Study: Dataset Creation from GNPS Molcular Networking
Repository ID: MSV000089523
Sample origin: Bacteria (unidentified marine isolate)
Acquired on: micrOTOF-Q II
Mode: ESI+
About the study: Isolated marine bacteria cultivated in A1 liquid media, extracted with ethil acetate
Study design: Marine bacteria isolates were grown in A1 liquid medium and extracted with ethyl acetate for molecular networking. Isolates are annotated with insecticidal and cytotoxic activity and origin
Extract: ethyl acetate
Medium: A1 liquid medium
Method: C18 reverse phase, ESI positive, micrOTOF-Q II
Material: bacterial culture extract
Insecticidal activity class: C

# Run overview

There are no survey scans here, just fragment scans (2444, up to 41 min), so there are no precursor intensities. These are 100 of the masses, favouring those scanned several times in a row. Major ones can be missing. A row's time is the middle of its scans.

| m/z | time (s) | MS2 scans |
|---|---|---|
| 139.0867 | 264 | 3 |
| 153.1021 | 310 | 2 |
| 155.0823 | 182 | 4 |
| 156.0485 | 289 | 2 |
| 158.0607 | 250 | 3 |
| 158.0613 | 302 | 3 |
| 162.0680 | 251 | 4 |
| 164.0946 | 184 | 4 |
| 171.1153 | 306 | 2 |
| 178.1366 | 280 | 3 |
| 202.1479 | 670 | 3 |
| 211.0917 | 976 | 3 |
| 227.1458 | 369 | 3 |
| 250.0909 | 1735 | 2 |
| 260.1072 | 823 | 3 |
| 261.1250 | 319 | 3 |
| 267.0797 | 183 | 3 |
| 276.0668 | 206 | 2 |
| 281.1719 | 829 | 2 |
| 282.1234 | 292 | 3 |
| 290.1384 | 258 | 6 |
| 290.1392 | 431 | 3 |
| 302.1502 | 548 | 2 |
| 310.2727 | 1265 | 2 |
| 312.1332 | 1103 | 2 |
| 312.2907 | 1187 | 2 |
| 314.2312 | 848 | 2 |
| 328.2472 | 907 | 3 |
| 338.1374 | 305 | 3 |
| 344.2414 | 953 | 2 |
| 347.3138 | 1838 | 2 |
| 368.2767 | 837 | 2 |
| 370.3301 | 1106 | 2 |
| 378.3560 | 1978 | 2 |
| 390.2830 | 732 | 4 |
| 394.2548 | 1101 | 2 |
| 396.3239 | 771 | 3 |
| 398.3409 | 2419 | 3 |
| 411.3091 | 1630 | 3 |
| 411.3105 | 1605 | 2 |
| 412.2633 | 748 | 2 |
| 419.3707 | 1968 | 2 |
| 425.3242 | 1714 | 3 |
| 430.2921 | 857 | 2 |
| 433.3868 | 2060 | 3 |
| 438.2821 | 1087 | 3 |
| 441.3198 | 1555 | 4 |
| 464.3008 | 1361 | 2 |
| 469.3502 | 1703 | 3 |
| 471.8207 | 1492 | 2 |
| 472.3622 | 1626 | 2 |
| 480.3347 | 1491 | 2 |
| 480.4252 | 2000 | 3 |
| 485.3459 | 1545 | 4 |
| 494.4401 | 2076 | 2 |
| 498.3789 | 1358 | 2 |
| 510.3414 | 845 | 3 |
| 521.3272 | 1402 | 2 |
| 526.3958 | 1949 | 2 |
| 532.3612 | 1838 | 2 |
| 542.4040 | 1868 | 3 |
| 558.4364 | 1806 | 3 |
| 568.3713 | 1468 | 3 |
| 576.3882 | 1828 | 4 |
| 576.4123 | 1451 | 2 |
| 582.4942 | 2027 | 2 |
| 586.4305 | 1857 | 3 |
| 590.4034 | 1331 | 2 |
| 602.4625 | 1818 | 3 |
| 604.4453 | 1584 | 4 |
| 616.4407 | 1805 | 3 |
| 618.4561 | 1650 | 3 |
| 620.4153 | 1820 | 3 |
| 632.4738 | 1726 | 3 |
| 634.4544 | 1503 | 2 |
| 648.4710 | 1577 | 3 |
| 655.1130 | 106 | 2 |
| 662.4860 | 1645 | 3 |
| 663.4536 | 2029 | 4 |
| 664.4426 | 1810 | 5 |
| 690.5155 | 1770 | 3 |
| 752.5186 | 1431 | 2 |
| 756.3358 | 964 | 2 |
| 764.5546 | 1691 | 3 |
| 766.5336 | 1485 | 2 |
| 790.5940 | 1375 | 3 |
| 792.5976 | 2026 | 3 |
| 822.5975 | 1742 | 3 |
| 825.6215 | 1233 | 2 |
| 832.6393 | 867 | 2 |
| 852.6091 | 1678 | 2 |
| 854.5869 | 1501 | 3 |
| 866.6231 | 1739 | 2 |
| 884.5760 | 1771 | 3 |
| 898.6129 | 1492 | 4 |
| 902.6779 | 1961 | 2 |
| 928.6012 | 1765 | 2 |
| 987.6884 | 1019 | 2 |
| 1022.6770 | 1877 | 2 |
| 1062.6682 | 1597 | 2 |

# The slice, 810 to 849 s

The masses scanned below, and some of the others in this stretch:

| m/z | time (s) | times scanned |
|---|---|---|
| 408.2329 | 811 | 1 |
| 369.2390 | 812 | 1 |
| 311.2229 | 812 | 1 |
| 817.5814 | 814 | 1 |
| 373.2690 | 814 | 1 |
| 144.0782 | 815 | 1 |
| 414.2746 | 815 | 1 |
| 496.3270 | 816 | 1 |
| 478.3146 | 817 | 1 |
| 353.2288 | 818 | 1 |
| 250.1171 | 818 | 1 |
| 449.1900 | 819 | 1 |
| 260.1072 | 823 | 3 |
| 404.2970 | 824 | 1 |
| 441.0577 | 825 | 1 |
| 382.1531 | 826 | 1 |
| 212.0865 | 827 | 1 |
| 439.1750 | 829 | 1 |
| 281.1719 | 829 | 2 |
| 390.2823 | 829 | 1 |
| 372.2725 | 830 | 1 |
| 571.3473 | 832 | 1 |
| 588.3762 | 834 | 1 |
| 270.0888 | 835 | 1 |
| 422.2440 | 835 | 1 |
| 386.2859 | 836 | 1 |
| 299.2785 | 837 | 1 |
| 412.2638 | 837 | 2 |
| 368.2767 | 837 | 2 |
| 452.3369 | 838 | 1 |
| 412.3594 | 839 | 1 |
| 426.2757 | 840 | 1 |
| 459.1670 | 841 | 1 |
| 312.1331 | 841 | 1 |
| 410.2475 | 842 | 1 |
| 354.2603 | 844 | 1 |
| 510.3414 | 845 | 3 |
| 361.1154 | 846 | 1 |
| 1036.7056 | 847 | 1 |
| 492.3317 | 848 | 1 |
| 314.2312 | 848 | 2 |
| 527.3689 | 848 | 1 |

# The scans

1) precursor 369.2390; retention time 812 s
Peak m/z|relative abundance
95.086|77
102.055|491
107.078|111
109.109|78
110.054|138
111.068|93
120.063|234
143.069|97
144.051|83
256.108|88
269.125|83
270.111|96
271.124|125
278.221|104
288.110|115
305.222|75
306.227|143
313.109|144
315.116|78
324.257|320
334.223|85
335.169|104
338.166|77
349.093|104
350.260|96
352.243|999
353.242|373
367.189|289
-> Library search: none. No formula scored well. By mass alone: 120.063 C4H10NO3+, 102.055 C4H8NO2+, 95.086 C7H11+.

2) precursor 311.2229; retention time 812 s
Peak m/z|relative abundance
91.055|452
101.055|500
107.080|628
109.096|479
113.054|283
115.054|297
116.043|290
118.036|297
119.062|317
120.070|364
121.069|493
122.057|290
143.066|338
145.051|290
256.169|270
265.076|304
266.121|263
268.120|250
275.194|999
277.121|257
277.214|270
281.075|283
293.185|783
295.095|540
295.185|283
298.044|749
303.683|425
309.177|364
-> Best ion formula, uncertain: C18H31O4+. A better scan would help confirm this. Some main peaks are unassigned, so the spectrum may be mixed.

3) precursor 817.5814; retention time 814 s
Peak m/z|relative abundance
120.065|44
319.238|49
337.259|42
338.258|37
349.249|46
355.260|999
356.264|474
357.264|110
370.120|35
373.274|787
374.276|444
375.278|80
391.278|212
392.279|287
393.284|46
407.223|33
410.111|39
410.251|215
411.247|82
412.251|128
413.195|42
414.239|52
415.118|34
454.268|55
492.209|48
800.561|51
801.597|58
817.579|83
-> Ion formula C48H81O10+; adduct and structure open. Class: Steroids and steroid derivatives.
Peak formulas, by exact mass: 319.238 C24H31+; 337.259 C17H37O6+; 349.249 C25H33O+; 355.260 C24H35O2+; 373.274 C24H37O3+; 411.247 C26H35O4+; 413.195 C24H29O6+; 817.579 C48H81O10+ (precursor)

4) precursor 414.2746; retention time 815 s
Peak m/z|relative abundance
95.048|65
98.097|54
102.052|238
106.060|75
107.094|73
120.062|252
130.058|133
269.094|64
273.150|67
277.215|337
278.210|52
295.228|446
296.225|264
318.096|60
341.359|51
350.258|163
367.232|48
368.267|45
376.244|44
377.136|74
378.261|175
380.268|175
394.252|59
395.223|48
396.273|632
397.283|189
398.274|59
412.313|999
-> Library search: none. No formula scored well. Mass differences fit CH2O2 + H2O to 350.258. By mass alone: 98.097 C6H12N+.

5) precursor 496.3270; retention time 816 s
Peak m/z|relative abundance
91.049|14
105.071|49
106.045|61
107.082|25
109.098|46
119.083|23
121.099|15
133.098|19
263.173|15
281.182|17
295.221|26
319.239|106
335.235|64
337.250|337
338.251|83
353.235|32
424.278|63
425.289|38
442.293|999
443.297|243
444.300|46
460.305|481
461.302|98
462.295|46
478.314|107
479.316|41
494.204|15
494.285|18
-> C27H46NO7+; most likely C27H45NO7 as [M+H]+. No structure assigned. Class: Steroids and steroid derivatives.
Peak formulas, by exact mass: 105.071 C8H9+; 319.239 C24H31+; 335.235 C24H31O+; 337.250 C24H33O+; 442.293 C27H40NO4+ loss of 3 H2O; 460.305 C27H42NO5+ loss of 2 H2O; 478.314 C27H44NO6+ loss of H2O

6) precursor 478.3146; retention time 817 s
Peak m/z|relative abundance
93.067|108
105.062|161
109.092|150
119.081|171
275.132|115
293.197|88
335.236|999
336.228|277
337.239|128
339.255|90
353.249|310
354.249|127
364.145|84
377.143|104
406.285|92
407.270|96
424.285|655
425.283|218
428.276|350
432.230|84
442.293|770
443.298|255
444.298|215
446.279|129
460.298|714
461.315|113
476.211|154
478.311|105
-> Appears at about the same time as scan 5, and the two masses fit one molecule, C27H45NO7, as [M+H]+ there and [M+H-H2O]+ here. That would make the ion C27H44NO6+.
Structure candidates for C27H43NO6 [M+H]+, most likely first: 0.11 CC(CCC(=O)NCCC(=O)O)C1CCC2C3C(=O)CC4CC(O)CCC4(C)C3CC(O)C12C (in silico); 0.04 CC(CCC(=O)N(C)CC(=O)O)C1CCC2C3C(=O)CC4CC(O)CCC4(C)C3CC(O)C12C (in silico); 0.85 not listed
Peak formulas, by exact mass: 335.236 C24H31O+; 353.249 C24H33O2+; 424.285 C27H38NO3+ loss of 3 H2O; 425.283 C24H41O6+ loss of C3H3N; 428.276 C26H38NO4+; 442.293 C27H40NO4+ loss of 2 H2O; 478.311 C27H44NO6+ (precursor)

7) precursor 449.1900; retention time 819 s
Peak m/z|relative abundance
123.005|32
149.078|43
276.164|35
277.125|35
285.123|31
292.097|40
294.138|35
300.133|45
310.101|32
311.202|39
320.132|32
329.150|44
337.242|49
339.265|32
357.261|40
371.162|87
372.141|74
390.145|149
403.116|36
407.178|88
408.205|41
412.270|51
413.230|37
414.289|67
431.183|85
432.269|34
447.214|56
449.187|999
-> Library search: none. Formula candidates: C22H29N2O8+, score 0.23. Mass differences fit C2H2O to 407.178.

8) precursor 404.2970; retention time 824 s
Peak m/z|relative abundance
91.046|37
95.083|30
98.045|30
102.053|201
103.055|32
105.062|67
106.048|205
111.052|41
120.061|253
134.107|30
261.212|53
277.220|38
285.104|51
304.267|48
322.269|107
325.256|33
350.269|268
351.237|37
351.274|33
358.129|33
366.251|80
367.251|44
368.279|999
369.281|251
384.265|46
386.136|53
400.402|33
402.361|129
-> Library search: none. No formula scored well. By mass alone: 106.048 C3H8NO3+, 102.053 C4H8NO2+.

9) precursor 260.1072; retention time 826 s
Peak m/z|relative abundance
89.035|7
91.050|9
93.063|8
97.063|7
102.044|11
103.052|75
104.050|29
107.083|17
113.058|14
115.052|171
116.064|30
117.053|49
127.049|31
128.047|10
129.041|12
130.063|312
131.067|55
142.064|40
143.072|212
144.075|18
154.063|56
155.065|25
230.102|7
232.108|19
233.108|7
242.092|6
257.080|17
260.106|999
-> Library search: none. Formula candidates: C10H18N3O3S+, score 0.15. By mass alone: 117.053 C5H9O3+.

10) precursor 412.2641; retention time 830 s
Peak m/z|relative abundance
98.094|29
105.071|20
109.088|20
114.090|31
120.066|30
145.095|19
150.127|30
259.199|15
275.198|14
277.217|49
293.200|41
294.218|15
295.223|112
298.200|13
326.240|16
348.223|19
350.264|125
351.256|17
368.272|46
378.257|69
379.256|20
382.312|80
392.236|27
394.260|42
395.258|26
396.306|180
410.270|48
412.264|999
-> C20H39NNaO6+; most likely C20H39NO6 as [M+Na]+. No structure assigned. Another ion of the same compound would help confirm this.
Peak formulas, by exact mass: 98.094 C6H12N+; 105.071 C8H9+; 114.090 C6H12NO+; 120.066 C4H10NO3+; 150.127 C10H16N+; 259.199 C16H28NaO+; 277.217 C18H29O2+; 350.264 C19H37NNaO3+ loss of CH2O3; 368.272 C19H39NNaO4+ loss of CO2; 412.264 C20H39NNaO6+ (precursor)

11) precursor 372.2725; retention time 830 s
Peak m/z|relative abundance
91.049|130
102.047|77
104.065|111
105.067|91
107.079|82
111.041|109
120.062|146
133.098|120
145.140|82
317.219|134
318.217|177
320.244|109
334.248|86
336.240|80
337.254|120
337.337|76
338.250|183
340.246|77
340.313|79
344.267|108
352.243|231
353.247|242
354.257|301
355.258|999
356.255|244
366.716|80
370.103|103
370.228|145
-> Best ion formula, uncertain: C20H38NO5+. Another ion of the same compound would help confirm this. Some main peaks are unassigned, so the spectrum may be mixed.

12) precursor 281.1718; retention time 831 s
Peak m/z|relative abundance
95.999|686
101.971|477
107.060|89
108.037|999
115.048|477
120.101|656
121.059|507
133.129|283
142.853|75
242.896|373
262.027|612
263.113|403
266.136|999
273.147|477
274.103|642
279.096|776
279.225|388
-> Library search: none. No formula scored well. By mass alone: 120.101 C5H14NO2+.

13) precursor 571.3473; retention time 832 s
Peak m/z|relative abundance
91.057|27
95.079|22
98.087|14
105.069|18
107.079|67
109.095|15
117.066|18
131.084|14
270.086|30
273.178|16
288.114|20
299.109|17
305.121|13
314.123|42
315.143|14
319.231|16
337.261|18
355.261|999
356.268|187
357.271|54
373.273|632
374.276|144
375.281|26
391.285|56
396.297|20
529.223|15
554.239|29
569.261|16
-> Ion formula C30H51O10+; adduct and structure open. Some main peaks are unassigned, so the spectrum may be mixed.

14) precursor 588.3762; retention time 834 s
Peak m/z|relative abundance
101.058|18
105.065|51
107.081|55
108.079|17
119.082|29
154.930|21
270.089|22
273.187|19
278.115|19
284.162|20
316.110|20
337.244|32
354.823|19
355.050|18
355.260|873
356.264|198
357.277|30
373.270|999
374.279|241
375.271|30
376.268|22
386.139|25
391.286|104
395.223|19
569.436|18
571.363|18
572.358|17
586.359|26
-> Best ion formula, uncertain: C30H54NO10+.

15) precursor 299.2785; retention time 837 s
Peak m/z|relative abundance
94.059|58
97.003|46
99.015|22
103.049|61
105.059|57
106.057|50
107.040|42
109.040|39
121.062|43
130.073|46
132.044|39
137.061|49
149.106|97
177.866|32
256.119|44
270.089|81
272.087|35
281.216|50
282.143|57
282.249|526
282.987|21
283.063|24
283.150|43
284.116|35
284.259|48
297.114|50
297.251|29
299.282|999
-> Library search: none. Formula candidates: C16H35N4O+, score 0.48. Mass differences fit NH3 to 282.249.

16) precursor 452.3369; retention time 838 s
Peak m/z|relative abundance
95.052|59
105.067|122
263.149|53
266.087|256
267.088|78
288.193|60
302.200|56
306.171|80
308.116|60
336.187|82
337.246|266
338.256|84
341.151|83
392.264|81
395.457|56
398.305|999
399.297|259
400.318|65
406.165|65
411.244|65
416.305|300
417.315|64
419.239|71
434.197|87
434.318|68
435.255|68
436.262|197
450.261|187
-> Best ion formula, uncertain: C26H46NO5+.

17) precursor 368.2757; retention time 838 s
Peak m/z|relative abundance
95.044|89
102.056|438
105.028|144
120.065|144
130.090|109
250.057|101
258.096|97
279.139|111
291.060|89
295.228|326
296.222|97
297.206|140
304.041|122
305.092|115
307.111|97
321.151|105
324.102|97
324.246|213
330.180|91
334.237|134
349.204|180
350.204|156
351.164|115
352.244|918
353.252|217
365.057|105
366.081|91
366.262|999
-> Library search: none. Formula candidates: C21H38NO4+, score 0.10. By mass alone: 102.056 C4H8NO2+.

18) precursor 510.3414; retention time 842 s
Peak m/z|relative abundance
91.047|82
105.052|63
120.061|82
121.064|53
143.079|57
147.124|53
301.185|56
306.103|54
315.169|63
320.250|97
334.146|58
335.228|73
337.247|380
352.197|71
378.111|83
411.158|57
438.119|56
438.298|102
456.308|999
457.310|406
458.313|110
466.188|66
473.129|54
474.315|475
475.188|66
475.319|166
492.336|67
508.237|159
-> C28H48NO7+; most likely C28H47NO7 as [M+H]+. No structure assigned. Class: Steroids and steroid derivatives.
Peak formulas, by exact mass: 121.064 C8H9O+; 438.298 C28H40NO3+; 456.308 C28H42NO4+ loss of 3 H2O; 474.315 C28H44NO5+ loss of 2 H2O

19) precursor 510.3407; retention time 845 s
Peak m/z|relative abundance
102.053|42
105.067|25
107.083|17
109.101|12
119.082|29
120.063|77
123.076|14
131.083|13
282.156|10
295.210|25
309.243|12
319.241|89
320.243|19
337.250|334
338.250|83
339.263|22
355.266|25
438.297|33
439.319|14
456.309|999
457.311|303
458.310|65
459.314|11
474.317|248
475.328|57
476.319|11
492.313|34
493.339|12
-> [M+H]+ of C28H47NO7; probably Thr-CA, CC(O)C(NC(=O)CCC(C)C1CCC2C3C(O)CC4CC(O)CCC4(C)C3CC(O)C12C)C(=O)O or a near isomer. Class: Steroids and steroid derivatives.
Peak formulas, by exact mass: 102.053 C4H8NO2+; 120.063 C4H10NO3+; 456.309 C28H42NO4+ loss of 3 H2O; 458.310 C24H44NO7+ loss of C4H4; 474.317 C28H44NO5+ loss of 2 H2O

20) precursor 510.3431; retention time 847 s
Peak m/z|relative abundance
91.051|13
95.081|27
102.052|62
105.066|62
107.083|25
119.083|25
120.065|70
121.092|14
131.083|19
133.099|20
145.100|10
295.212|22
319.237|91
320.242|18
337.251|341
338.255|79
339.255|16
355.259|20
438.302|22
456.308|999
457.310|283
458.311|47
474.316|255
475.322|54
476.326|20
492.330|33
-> Ion formula C28H48NO7+; adduct and structure open. Class: Steroids and steroid derivatives.
Peak formulas, by exact mass: 120.065 C4H10NO3+; 456.308 C28H42NO4+ loss of 3 H2O; 474.316 C28H44NO5+ loss of 2 H2O

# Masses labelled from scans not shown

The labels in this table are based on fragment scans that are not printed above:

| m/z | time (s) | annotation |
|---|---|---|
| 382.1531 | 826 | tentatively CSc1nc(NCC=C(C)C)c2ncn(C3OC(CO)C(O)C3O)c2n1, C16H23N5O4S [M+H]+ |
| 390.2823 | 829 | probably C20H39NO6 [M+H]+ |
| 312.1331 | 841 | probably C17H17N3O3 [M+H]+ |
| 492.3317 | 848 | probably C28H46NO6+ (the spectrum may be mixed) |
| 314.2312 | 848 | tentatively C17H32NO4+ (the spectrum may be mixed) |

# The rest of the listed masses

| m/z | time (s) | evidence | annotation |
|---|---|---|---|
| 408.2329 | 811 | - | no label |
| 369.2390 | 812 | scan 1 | no label |
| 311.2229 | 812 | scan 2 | tentatively C18H31O4+ (the spectrum may be mixed) |
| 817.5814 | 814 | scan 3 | C48H81O10+ |
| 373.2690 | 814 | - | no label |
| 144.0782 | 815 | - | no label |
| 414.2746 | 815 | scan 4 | no label |
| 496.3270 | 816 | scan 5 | probably C27H45NO7 [M+H]+ |
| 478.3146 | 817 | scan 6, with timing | probably [M+H-H2O]+ of the molecule that gives 496.3270 (C27H45NO7) |
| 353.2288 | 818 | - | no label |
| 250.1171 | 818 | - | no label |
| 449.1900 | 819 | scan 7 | no label |
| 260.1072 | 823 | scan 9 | no label |
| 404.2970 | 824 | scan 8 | no label |
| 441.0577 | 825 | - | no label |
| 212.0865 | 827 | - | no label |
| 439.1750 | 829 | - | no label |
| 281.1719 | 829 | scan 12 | no label |
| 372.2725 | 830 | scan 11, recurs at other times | tentatively C20H38NO5+ (the spectrum may be mixed) (perhaps background, or a peak's tail) |
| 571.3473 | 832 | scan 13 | probably C30H51O10+ (the spectrum may be mixed) |
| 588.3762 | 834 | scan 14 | tentatively C30H54NO10+ |
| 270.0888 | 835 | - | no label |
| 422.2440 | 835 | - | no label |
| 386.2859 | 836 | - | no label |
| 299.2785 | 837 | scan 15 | no label |
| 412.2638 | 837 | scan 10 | probably C20H39NO6 [M+Na]+ |
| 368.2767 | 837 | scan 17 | no label |
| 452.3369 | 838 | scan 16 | tentatively C26H46NO5+ |
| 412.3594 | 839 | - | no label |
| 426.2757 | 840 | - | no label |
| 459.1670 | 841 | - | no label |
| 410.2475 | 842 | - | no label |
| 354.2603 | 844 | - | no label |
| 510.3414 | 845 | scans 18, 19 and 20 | likely Thr-CA or an isomer, C28H47NO7 [M+H]+ |
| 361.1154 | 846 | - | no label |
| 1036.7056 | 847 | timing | probably [2M+NH4]+ of the molecule that gives 510.3414 (likely Thr-CA or an isomer) |
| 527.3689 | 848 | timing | probably [M+NH4]+ of the molecule that gives 510.3414 (likely Thr-CA or an isomer) |

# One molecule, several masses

- At 816 s, 2 masses probably come from one molecule, C27H45NO7: 496.3270 [M+H]+ and 478.3146 [M+H-H2O]+.
- At 845 s, 3 masses probably come from one molecule, likely Thr-CA or an isomer (C28H47NO7): 510.3414 [M+H]+, 527.3689 [M+NH4]+ and 1036.7056 [2M+NH4]+.